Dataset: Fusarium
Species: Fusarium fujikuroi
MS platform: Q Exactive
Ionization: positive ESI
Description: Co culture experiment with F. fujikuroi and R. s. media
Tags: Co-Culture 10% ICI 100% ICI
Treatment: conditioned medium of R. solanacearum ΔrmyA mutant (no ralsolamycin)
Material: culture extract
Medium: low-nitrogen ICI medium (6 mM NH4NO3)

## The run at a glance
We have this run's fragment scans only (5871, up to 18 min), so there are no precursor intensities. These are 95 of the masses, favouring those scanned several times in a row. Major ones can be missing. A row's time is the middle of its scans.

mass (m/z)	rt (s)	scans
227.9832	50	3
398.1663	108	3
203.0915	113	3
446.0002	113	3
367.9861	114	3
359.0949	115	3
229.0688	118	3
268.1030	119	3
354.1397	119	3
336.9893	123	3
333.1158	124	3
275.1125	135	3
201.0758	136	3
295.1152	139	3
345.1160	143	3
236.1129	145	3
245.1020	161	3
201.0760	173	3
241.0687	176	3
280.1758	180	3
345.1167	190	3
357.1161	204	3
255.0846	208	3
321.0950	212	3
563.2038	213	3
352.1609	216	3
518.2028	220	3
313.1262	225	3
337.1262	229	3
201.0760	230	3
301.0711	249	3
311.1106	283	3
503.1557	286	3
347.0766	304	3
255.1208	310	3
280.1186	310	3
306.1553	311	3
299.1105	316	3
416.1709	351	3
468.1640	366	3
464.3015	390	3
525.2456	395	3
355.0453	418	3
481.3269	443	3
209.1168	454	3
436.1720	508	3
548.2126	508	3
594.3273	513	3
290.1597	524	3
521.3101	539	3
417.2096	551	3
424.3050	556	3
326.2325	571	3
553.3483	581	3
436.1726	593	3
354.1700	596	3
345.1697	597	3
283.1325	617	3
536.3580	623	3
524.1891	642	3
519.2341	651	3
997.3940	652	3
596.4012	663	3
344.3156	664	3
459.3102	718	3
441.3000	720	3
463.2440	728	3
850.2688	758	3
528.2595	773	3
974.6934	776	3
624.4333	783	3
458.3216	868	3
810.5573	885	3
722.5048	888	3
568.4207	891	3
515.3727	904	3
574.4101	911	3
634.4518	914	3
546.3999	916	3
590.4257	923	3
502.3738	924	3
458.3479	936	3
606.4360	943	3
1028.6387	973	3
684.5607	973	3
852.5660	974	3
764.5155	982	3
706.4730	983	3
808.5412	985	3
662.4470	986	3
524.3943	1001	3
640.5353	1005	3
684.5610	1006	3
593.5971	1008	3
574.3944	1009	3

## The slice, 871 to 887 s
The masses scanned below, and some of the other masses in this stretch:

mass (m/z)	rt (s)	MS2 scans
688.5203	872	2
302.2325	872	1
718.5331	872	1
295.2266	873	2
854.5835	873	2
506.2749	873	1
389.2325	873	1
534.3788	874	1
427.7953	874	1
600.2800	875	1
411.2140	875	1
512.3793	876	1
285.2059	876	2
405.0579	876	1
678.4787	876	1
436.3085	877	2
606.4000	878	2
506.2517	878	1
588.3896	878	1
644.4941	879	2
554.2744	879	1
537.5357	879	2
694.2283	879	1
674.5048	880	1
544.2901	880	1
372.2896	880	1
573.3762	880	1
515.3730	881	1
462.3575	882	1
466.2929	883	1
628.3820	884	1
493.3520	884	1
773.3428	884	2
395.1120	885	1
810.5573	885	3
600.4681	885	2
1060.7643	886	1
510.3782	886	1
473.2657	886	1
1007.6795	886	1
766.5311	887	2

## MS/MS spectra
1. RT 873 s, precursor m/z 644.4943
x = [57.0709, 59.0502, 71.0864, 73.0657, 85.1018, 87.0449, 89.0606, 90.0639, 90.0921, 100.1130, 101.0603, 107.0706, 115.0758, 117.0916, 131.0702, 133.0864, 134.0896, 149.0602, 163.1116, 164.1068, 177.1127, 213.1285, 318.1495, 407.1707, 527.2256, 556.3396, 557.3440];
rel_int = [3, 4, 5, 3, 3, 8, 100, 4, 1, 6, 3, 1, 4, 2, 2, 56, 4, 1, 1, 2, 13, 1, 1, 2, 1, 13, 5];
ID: C32H70NO11+; most likely C32H66O11 as [M+NH4]+. No structure assigned. Class: Organooxygen compounds.
Fragment ions:
- 71.0864: C5H11+
- 87.0449: C4H7O2+
- 89.0606: C4H9O2+
- 133.0864: C6H13O3+
- 177.1127: C8H17O4+
Candidates for C32H66O11 [M+NH4]+, with the chance of each:
- 37% CCCCCCCCCCCCOCCOCCOCCOCCOCCOCCOCCOCCOCCOCCO
- 6% CC(C)CC(C)CC(CC(C)C)OCCOCCOCCOCCOCCOCCOCCOCCOCCOCCO
- 4% CCCCCCCCCCC(C)OCCOCCOCCOCCOCCOCCOCCOCCOCCOCCO (in silico)
- 53% something else

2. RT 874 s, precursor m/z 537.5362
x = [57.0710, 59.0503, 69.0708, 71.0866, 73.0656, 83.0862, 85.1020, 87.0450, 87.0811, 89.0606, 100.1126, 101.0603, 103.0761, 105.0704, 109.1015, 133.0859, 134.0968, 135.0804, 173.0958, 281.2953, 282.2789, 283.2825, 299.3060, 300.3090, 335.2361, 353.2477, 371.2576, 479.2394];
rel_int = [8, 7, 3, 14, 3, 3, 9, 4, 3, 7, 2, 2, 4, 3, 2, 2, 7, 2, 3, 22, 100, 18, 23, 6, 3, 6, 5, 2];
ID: Ion formula C34H69N2O2+; adduct and structure open.

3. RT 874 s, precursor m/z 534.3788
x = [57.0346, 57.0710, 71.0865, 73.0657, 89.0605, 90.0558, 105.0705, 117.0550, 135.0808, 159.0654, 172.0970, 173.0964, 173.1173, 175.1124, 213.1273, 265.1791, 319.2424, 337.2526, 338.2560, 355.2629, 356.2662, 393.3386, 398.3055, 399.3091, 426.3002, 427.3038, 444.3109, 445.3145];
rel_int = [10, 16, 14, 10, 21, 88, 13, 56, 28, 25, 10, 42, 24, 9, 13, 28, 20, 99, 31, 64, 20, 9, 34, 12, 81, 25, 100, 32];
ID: By mass alone: 135.0808 C9H11O+, 117.0550 C5H9O3+, 105.0705 C8H9+, 90.0558 C3H8NO2+, 89.0605 C4H9O2+, 73.0657 C4H9O+, 71.0865 C5H11+. Possible markers: 89.0605 (polyethylene glycol unit). No confident formula. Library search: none.

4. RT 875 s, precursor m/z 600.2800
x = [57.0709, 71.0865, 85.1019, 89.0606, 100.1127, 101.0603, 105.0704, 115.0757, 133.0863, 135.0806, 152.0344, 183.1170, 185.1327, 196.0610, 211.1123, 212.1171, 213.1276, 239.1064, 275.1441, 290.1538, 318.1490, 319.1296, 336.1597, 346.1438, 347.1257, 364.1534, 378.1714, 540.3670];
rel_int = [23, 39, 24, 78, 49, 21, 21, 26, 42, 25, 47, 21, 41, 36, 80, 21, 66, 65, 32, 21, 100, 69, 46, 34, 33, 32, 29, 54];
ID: Best ion formula, uncertain: C32H42NO10+.
Fragment ions:
- 57.0709: C4H9+
- 71.0865: C5H11+
- 85.1019: C6H13+
- 89.0606: C4H9O2+
- 100.1127: C6H14N+
- 101.0603: C5H9O2+
- 105.0704: C8H9+
- 115.0757: C6H11O2+
- 133.0863: C6H13O3+
- 135.0806: C9H11O+
- 152.0344: C7H6NO3+
- 183.1170: C14H15+
- 185.1327: C14H17+
- 196.0610: C9H10NO4+
- 211.1123: C15H15O+
- 213.1276: C15H17O+
- 239.1064: C16H15O2+
- 275.1441: C20H19O+
- 290.1538: C20H20NO+
- 318.1490: C21H20NO2+
- 336.1597: C21H22NO3+
- 346.1438: C22H20NO3+
- 364.1534: C19H24O7+•
- 378.1714: C23H24NO4+

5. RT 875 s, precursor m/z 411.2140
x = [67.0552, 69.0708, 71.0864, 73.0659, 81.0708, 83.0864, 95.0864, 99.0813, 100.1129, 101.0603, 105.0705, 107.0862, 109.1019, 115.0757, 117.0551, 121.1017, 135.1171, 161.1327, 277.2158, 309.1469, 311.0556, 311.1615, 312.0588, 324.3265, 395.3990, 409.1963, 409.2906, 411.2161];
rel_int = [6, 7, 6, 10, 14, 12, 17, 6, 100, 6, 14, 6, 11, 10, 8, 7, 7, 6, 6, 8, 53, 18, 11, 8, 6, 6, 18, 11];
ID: Best ion formula, uncertain: C23H32NaO5+. Another ion of the same compound would help confirm this. Some main peaks are unassigned, so the spectrum may be mixed.

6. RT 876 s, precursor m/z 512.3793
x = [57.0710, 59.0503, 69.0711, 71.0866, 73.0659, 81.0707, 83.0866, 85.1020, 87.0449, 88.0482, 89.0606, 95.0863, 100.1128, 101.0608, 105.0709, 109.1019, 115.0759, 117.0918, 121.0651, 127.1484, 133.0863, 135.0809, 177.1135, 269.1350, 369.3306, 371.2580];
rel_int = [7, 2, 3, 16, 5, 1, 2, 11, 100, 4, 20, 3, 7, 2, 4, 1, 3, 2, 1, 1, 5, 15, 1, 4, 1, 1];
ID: Candidate ion formulas, none certain: C25H54NO9+ 0.51. Under C25H54NO9+: peaks explained: 135.0809 C9H11O+, 133.0863 C6H13O3+, 89.0606 C4H9O2+, 87.0449 C4H7O2+, 85.1020 C6H13+, 73.0659 C4H9O+, 71.0866 C5H11+, 57.0710 C4H9+. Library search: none.

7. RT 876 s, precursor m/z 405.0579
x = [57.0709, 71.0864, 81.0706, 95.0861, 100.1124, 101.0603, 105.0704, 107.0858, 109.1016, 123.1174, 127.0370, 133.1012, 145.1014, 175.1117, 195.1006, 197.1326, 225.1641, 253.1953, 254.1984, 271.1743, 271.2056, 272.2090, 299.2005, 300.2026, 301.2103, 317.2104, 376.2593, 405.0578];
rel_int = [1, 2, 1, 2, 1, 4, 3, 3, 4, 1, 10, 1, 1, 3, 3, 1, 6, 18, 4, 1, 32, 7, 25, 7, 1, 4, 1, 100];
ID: By mass alone: 109.1016 C8H13+, 107.0858 C8H11+, 105.0704 C8H9+, 101.0603 C5H9O2+, 95.0861 C7H11+, 71.0864 C5H11+. No confident formula. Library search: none.

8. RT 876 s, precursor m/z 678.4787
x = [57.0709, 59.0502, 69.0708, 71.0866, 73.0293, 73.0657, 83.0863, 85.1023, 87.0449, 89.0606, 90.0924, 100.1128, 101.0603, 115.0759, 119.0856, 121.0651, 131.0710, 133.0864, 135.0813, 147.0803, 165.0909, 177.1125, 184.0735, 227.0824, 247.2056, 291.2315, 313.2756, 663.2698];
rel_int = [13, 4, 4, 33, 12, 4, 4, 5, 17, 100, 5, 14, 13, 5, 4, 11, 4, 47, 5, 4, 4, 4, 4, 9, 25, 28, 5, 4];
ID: C35H68NO11+; most likely C35H64O11 as [M+NH4]+. No structure assigned. Class: Phenol ethers.
Fragment ions:
- 57.0709: C4H9+
- 59.0502: C3H7O+
- 71.0866: C5H11+
- 73.0293: C3H5O2+
- 73.0657: C4H9O+
- 85.1023: C6H13+
- 87.0449: C4H7O2+
- 89.0606: C4H9O2+
- 101.0603: C5H9O2+
- 115.0759: C6H11O2+
- 121.0651: C8H9O+
- 131.0710: C6H11O3+
- 133.0864: C6H13O3+
- 135.0813: C9H11O+
- 147.0803: C10H11O+
- 177.1125: C8H17O4+
- 247.2056: C17H27O+
- 313.2756: C19H37O3+
Candidates for C35H64O11 [M+NH4]+, with the chance of each:
- 29% CCCCCCCCCc1ccc(OCCOCCOCCOCCOCCOCCOCCOCCOCCOCCO)cc1
- 14% CCCCCCC(C)(C)c1ccc(OCCOCCOCCOCCOCCOCCOCCOCCOCCOCCO)cc1
- 6% CC(C)C(C)CC(C)(C)c1ccc(OCCOCCOCCOCCOCCOCCOCCOCCOCCOCCO)cc1
- 3% CC(C)CCCCCCc1ccc(OCCOCCOCCOCCOCCOCCOCCOCCOCCOCCO)cc1
- 48% something else

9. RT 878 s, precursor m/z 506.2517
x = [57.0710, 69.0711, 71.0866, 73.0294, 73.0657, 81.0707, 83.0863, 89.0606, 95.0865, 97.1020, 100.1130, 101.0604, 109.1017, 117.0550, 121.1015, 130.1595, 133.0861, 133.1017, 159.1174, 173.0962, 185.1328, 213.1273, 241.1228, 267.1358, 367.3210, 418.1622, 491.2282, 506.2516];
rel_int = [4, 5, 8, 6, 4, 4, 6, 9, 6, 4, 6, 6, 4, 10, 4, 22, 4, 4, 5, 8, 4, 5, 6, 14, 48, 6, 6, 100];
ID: By mass alone: 159.1174 C12H15+, 133.1017 C10H13+, 130.1595 C8H20N+, 121.1015 C9H13+, 117.0550 C5H9O3+, 109.1017 C8H13+, 101.0604 C5H9O2+, 100.1130 C6H14N+, 97.1020 C7H13+, 95.0865 C7H11+, 89.0606 C4H9O2+, 83.0863 C6H11+, 81.0707 C6H9+, 73.0657 C4H9O+, 73.0294 C3H5O2+. Possible markers: 89.0606 (polyethylene glycol unit). No confident formula. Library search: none.

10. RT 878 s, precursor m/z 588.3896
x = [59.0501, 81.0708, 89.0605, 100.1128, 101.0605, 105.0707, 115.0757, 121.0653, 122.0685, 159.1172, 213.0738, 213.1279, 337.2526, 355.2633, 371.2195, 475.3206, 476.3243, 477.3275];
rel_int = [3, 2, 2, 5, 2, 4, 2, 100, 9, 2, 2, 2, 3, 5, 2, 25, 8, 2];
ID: C34H54NO7+; most likely C34H50O7 as [M+NH4]+. No structure assigned.
Fragment ions:
- 121.0653: C8H9O+
- 355.2633: C24H35O2+
- 475.3206: C32H43O3+
Candidates for C34H50O7 [M+NH4]+, with the chance of each:
- 8% COc1ccc(COC(=O)CCC(C)C2CCC3C4C(OC(C)=O)CC5CC(O)CCC5(C)C4CC(O)C23C)cc1 (in silico)
- 4% COc1ccc(COC(=O)CCC(C)C2CCC3C4C(O)CC5CC(OC(C)=O)CCC5(C)C4CC(O)C23C)cc1 (in silico)
- 88% something else

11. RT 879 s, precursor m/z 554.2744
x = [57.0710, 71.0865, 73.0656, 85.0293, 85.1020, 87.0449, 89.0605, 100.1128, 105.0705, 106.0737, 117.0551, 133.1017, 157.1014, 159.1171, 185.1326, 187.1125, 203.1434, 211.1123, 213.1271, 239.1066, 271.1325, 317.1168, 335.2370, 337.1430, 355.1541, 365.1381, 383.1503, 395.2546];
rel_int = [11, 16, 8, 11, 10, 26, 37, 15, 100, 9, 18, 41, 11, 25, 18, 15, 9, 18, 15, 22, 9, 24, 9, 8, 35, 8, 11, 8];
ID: Best ion formula, uncertain: C31H40NO8+.
Fragment ions:
- 57.0710: C4H9+
- 71.0865: C5H11+
- 73.0656: C4H9O+
- 85.0293: C4H5O2+
- 85.1020: C6H13+
- 87.0449: C4H7O2+
- 105.0705: C8H9+
- 117.0551: C5H9O3+
- 133.1017: C10H13+
- 157.1014: C12H13+
- 159.1171: C12H15+
- 185.1326: C14H17+
- 187.1125: C13H15O+
- 203.1434: C14H19O+
- 211.1123: C15H15O+
- 239.1066: C16H15O2+
- 335.2370: C24H31O+
- 355.1541: C21H23O5+ (C10H17NO3 lost)
- 365.1381: C22H21O5+ (C9H19NO3 lost)
- 383.1503: C22H23O6+ (C9H17NO2 lost)

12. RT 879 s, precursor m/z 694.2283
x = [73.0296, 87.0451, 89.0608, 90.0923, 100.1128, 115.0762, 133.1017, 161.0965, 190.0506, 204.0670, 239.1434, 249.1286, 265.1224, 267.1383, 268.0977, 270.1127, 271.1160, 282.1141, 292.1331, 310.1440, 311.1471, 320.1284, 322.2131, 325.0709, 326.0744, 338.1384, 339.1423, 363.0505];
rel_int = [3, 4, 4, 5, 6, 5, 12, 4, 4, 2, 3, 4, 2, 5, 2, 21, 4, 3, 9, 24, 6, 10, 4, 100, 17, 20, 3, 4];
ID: By mass alone: 133.1017 C10H13+, 100.1128 C6H14N+. No confident formula. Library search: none.

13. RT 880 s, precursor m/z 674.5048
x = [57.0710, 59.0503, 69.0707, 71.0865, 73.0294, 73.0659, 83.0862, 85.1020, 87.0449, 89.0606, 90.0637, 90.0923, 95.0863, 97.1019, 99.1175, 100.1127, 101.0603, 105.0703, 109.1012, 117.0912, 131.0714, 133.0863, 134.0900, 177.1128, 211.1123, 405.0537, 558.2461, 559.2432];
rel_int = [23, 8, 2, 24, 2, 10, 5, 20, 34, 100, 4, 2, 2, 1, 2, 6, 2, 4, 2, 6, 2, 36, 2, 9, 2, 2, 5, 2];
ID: [M+NH4]+ of C33H68O12; a weak lead is CCCCCCCCCCCOCCOCCOCCOCCOCCOCCOCCOCCOCCOCCOCCO or something close to it.
Fragment ions:
- 57.0710: C4H9+
- 59.0503: C3H7O+
- 71.0865: C5H11+
- 73.0659: C4H9O+
- 83.0862: C6H11+
- 85.1020: C6H13+
- 87.0449: C4H7O2+
- 89.0606: C4H9O2+
- 105.0703: C8H9+
- 117.0912: C6H13O2+
- 133.0863: C6H13O3+
- 177.1128: C8H17O4+

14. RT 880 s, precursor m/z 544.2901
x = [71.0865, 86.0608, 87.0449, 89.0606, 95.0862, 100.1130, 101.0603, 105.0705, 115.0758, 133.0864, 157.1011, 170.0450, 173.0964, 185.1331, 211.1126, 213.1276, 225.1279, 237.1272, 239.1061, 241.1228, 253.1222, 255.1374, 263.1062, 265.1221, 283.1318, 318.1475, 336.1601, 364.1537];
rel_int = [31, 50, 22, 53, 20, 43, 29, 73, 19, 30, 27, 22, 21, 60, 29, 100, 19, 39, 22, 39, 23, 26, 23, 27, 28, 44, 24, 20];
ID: Best ion formula, uncertain: C30H42NO8+.
Fragment ions:
- 71.0865: C5H11+
- 86.0608: C4H8NO+
- 87.0449: C4H7O2+
- 95.0862: C7H11+
- 100.1130: C6H14N+
- 101.0603: C5H9O2+
- 105.0705: C8H9+
- 115.0758: C6H11O2+
- 157.1011: C12H13+
- 170.0450: C7H8NO4+
- 173.0964: C12H13O+
- 185.1331: C14H17+
- 211.1126: C15H15O+
- 213.1276: C15H17O+
- 225.1279: C16H17O+
- 237.1272: C17H17O+
- 241.1228: C16H17O2+
- 253.1222: C17H17O2+
- 265.1221: C18H17O2+
- 318.1475: C18H22O5+•
- 336.1601: C21H22NO3+
- 364.1537: C19H24O7+•

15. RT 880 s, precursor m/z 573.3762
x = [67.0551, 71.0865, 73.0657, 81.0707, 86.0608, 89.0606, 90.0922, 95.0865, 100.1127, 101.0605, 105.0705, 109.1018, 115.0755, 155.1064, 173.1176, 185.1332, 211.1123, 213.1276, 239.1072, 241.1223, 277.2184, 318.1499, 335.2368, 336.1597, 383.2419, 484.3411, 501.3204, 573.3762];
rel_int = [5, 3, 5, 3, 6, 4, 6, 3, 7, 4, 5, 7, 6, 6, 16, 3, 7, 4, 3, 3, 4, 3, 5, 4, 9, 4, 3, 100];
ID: C32H54NaO7+; most likely C32H54O7 as [M+Na]+. No structure assigned. Another ion of the same compound would help confirm this.
Fragment ions:
- 67.0551: C5H7+
- 71.0865: C5H11+
- 73.0657: C4H9O+
- 81.0707: C6H9+
- 95.0865: C7H11+
- 101.0605: C5H9O2+
- 105.0705: C8H9+
- 109.1018: C8H13+
- 115.0755: C6H11O2+
- 155.1064: C9H15O2+
- 173.1176: C9H17O3+
- 185.1332: C14H17+
- 211.1123: C15H15O+
- 213.1276: C15H17O+
- 239.1072: C16H15O2+
- 241.1223: C16H17O2+
- 277.2184: C18H29O2+
- 335.2368: C22H32NaO+
- 383.2419: C19H36NaO6+ (C13H18O lost)
- 501.3204: C28H46NaO6+ (C4H8O lost)
- 573.3762: C32H54NaO7+ (precursor)

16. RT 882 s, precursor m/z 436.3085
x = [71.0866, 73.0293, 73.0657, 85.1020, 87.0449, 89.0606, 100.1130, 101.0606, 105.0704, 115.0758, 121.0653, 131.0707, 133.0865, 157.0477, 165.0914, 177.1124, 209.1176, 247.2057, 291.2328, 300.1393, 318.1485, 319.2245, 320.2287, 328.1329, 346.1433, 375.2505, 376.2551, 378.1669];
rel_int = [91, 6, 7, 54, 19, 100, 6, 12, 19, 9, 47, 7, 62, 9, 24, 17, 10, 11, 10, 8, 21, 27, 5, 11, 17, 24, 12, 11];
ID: By mass alone: 133.0865 C6H13O3+, 131.0707 C6H11O3+, 121.0653 C8H9O+, 115.0758 C6H11O2+, 105.0704 C8H9+, 101.0606 C5H9O2+, 100.1130 C6H14N+, 89.0606 C4H9O2+, 87.0449 C4H7O2+, 85.1020 C6H13+, 73.0657 C4H9O+, 73.0293 C3H5O2+. Possible markers: 133.0865 (polyethylene glycol unit), 89.0606 (polyethylene glycol unit). Candidate ion formulas, none certain: C22H46NO5S+ 0.24. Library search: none.

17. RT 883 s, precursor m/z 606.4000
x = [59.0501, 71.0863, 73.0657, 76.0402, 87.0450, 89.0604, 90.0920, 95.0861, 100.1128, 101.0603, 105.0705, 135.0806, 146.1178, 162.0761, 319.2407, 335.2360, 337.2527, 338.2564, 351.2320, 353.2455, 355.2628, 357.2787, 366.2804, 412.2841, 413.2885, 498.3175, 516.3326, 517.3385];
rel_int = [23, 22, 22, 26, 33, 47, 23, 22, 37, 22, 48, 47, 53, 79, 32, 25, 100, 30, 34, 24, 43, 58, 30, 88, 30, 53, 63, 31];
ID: Best ion formula, uncertain: C34H56NO8+.
Fragment ions:
- 59.0501: C3H7O+
- 71.0863: C5H11+
- 73.0657: C4H9O+
- 76.0402: C2H6NO2+
- 87.0450: C4H7O2+
- 90.0920: C4H12NO+
- 95.0861: C7H11+
- 100.1128: C6H14N+
- 101.0603: C5H9O2+
- 105.0705: C8H9+
- 135.0806: C9H11O+
- 146.1178: C7H16NO2+
- 162.0761: C6H12NO4+
- 337.2527: C24H33O+
- 355.2628: C24H35O2+
- 357.2787: C24H37O2+
- 366.2804: C25H36NO+
- 412.2841: C23H40O6+•
- 516.3326: C30H46NO6+ (C4H10O2 lost)

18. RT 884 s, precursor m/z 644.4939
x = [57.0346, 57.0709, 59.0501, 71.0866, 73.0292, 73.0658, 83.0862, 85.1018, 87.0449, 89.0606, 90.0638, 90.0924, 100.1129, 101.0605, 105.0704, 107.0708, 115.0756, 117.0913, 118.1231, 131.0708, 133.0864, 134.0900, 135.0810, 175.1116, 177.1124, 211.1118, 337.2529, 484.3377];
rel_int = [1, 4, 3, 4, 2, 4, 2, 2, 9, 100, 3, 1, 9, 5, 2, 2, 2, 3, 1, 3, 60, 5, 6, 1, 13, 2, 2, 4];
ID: C32H70NO11+; most likely C32H66O11 as [M+NH4]+. No structure assigned. Class: Organooxygen compounds.
Fragment ions:
- 57.0709: C4H9+
- 71.0866: C5H11+
- 73.0658: C4H9O+
- 87.0449: C4H7O2+
- 89.0606: C4H9O2+
- 101.0605: C5H9O2+
- 133.0864: C6H13O3+
- 135.0810: C9H11O+
- 177.1124: C8H17O4+
Candidates for C32H66O11 [M+NH4]+, with the chance of each:
- 37% CCCCCCCCCCCCOCCOCCOCCOCCOCCOCCOCCOCCOCCOCCO
- 6% CC(C)CC(C)CC(CC(C)C)OCCOCCOCCOCCOCCOCCOCCOCCOCCOCCO
- 4% CCCCCCCCCCC(C)OCCOCCOCCOCCOCCOCCOCCOCCOCCOCCO (in silico)
- 53% something else

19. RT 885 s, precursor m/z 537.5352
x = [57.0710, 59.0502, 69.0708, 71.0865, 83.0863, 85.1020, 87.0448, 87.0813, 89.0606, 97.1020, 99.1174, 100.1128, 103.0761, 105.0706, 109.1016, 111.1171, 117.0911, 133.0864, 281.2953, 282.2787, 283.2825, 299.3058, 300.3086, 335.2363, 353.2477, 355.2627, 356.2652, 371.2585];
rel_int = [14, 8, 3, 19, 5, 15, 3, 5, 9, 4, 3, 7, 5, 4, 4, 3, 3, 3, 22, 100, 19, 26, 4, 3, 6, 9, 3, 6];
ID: C34H69N2O2+; most likely C34H68N2O2 as [M+H]+. No structure assigned.

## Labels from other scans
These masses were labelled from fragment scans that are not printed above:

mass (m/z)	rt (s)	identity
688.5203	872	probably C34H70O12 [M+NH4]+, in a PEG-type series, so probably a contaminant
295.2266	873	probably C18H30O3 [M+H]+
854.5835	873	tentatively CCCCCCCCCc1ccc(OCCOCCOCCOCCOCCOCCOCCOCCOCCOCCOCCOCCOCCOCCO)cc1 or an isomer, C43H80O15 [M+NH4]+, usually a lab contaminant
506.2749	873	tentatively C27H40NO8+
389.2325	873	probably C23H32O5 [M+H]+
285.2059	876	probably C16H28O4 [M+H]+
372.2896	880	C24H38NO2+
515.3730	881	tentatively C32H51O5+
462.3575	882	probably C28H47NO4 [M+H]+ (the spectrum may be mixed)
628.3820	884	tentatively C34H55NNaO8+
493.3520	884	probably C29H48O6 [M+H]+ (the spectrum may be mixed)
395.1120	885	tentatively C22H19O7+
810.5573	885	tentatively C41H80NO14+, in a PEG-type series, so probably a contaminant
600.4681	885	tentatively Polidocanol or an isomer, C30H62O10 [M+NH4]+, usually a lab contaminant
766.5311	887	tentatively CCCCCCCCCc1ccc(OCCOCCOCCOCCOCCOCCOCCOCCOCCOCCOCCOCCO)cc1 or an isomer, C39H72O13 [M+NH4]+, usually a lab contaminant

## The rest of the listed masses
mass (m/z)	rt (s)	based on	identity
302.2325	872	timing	probably [M+NH4]+ of the molecule that gives 285.2059 (C16H28O4)
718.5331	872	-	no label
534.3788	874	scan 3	no label
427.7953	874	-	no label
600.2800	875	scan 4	tentatively C32H42NO10+
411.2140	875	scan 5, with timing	probably [M+Na]+ of the molecule that gives 389.2325 (C23H32O5)
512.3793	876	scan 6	no label
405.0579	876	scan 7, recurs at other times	no label (perhaps background, or a peak's tail)
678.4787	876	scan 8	probably C35H64O11 [M+NH4]+, in a PEG-type series, so probably a contaminant
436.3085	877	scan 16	no label
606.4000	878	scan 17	tentatively C34H56NO8+
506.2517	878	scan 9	no label
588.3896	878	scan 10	probably C34H50O7 [M+NH4]+
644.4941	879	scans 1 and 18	probably C32H66O11 [M+NH4]+, in a PEG-type series, so probably a contaminant
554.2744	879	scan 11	tentatively C31H40NO8+
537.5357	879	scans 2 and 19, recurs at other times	probably C34H68N2O2 [M+H]+ (perhaps background, or a peak's tail)
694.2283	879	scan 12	no label
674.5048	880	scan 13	tentatively CCCCCCCCCCCOCCOCCOCCOCCOCCOCCOCCOCCOCCOCCOCCO or an isomer, C33H68O12 [M+NH4]+, usually a lab contaminant
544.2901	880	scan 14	tentatively C30H42NO8+
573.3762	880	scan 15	probably C32H54O7 [M+Na]+
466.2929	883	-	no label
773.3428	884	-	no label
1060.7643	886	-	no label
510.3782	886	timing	probably [M+NH4]+ of the molecule that gives 493.3520 (C29H48O6)
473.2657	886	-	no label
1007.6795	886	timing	probably [2M+Na]+ of the molecule that gives 493.3520 (C29H48O6)

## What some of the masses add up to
- At 873 s, 2 masses probably come from one molecule, C23H32O5: 389.2325 [M+H]+ and 411.2140 [M+Na]+.
- At 876 s, 2 masses probably come from one molecule, C16H28O4: 285.2059 [M+H]+ and 302.2325 [M+NH4]+.
- At 884 s, 3 masses probably come from one molecule, C29H48O6: 493.3520 [M+H]+, 510.3782 [M+NH4]+ and 1007.6795 [2M+Na]+.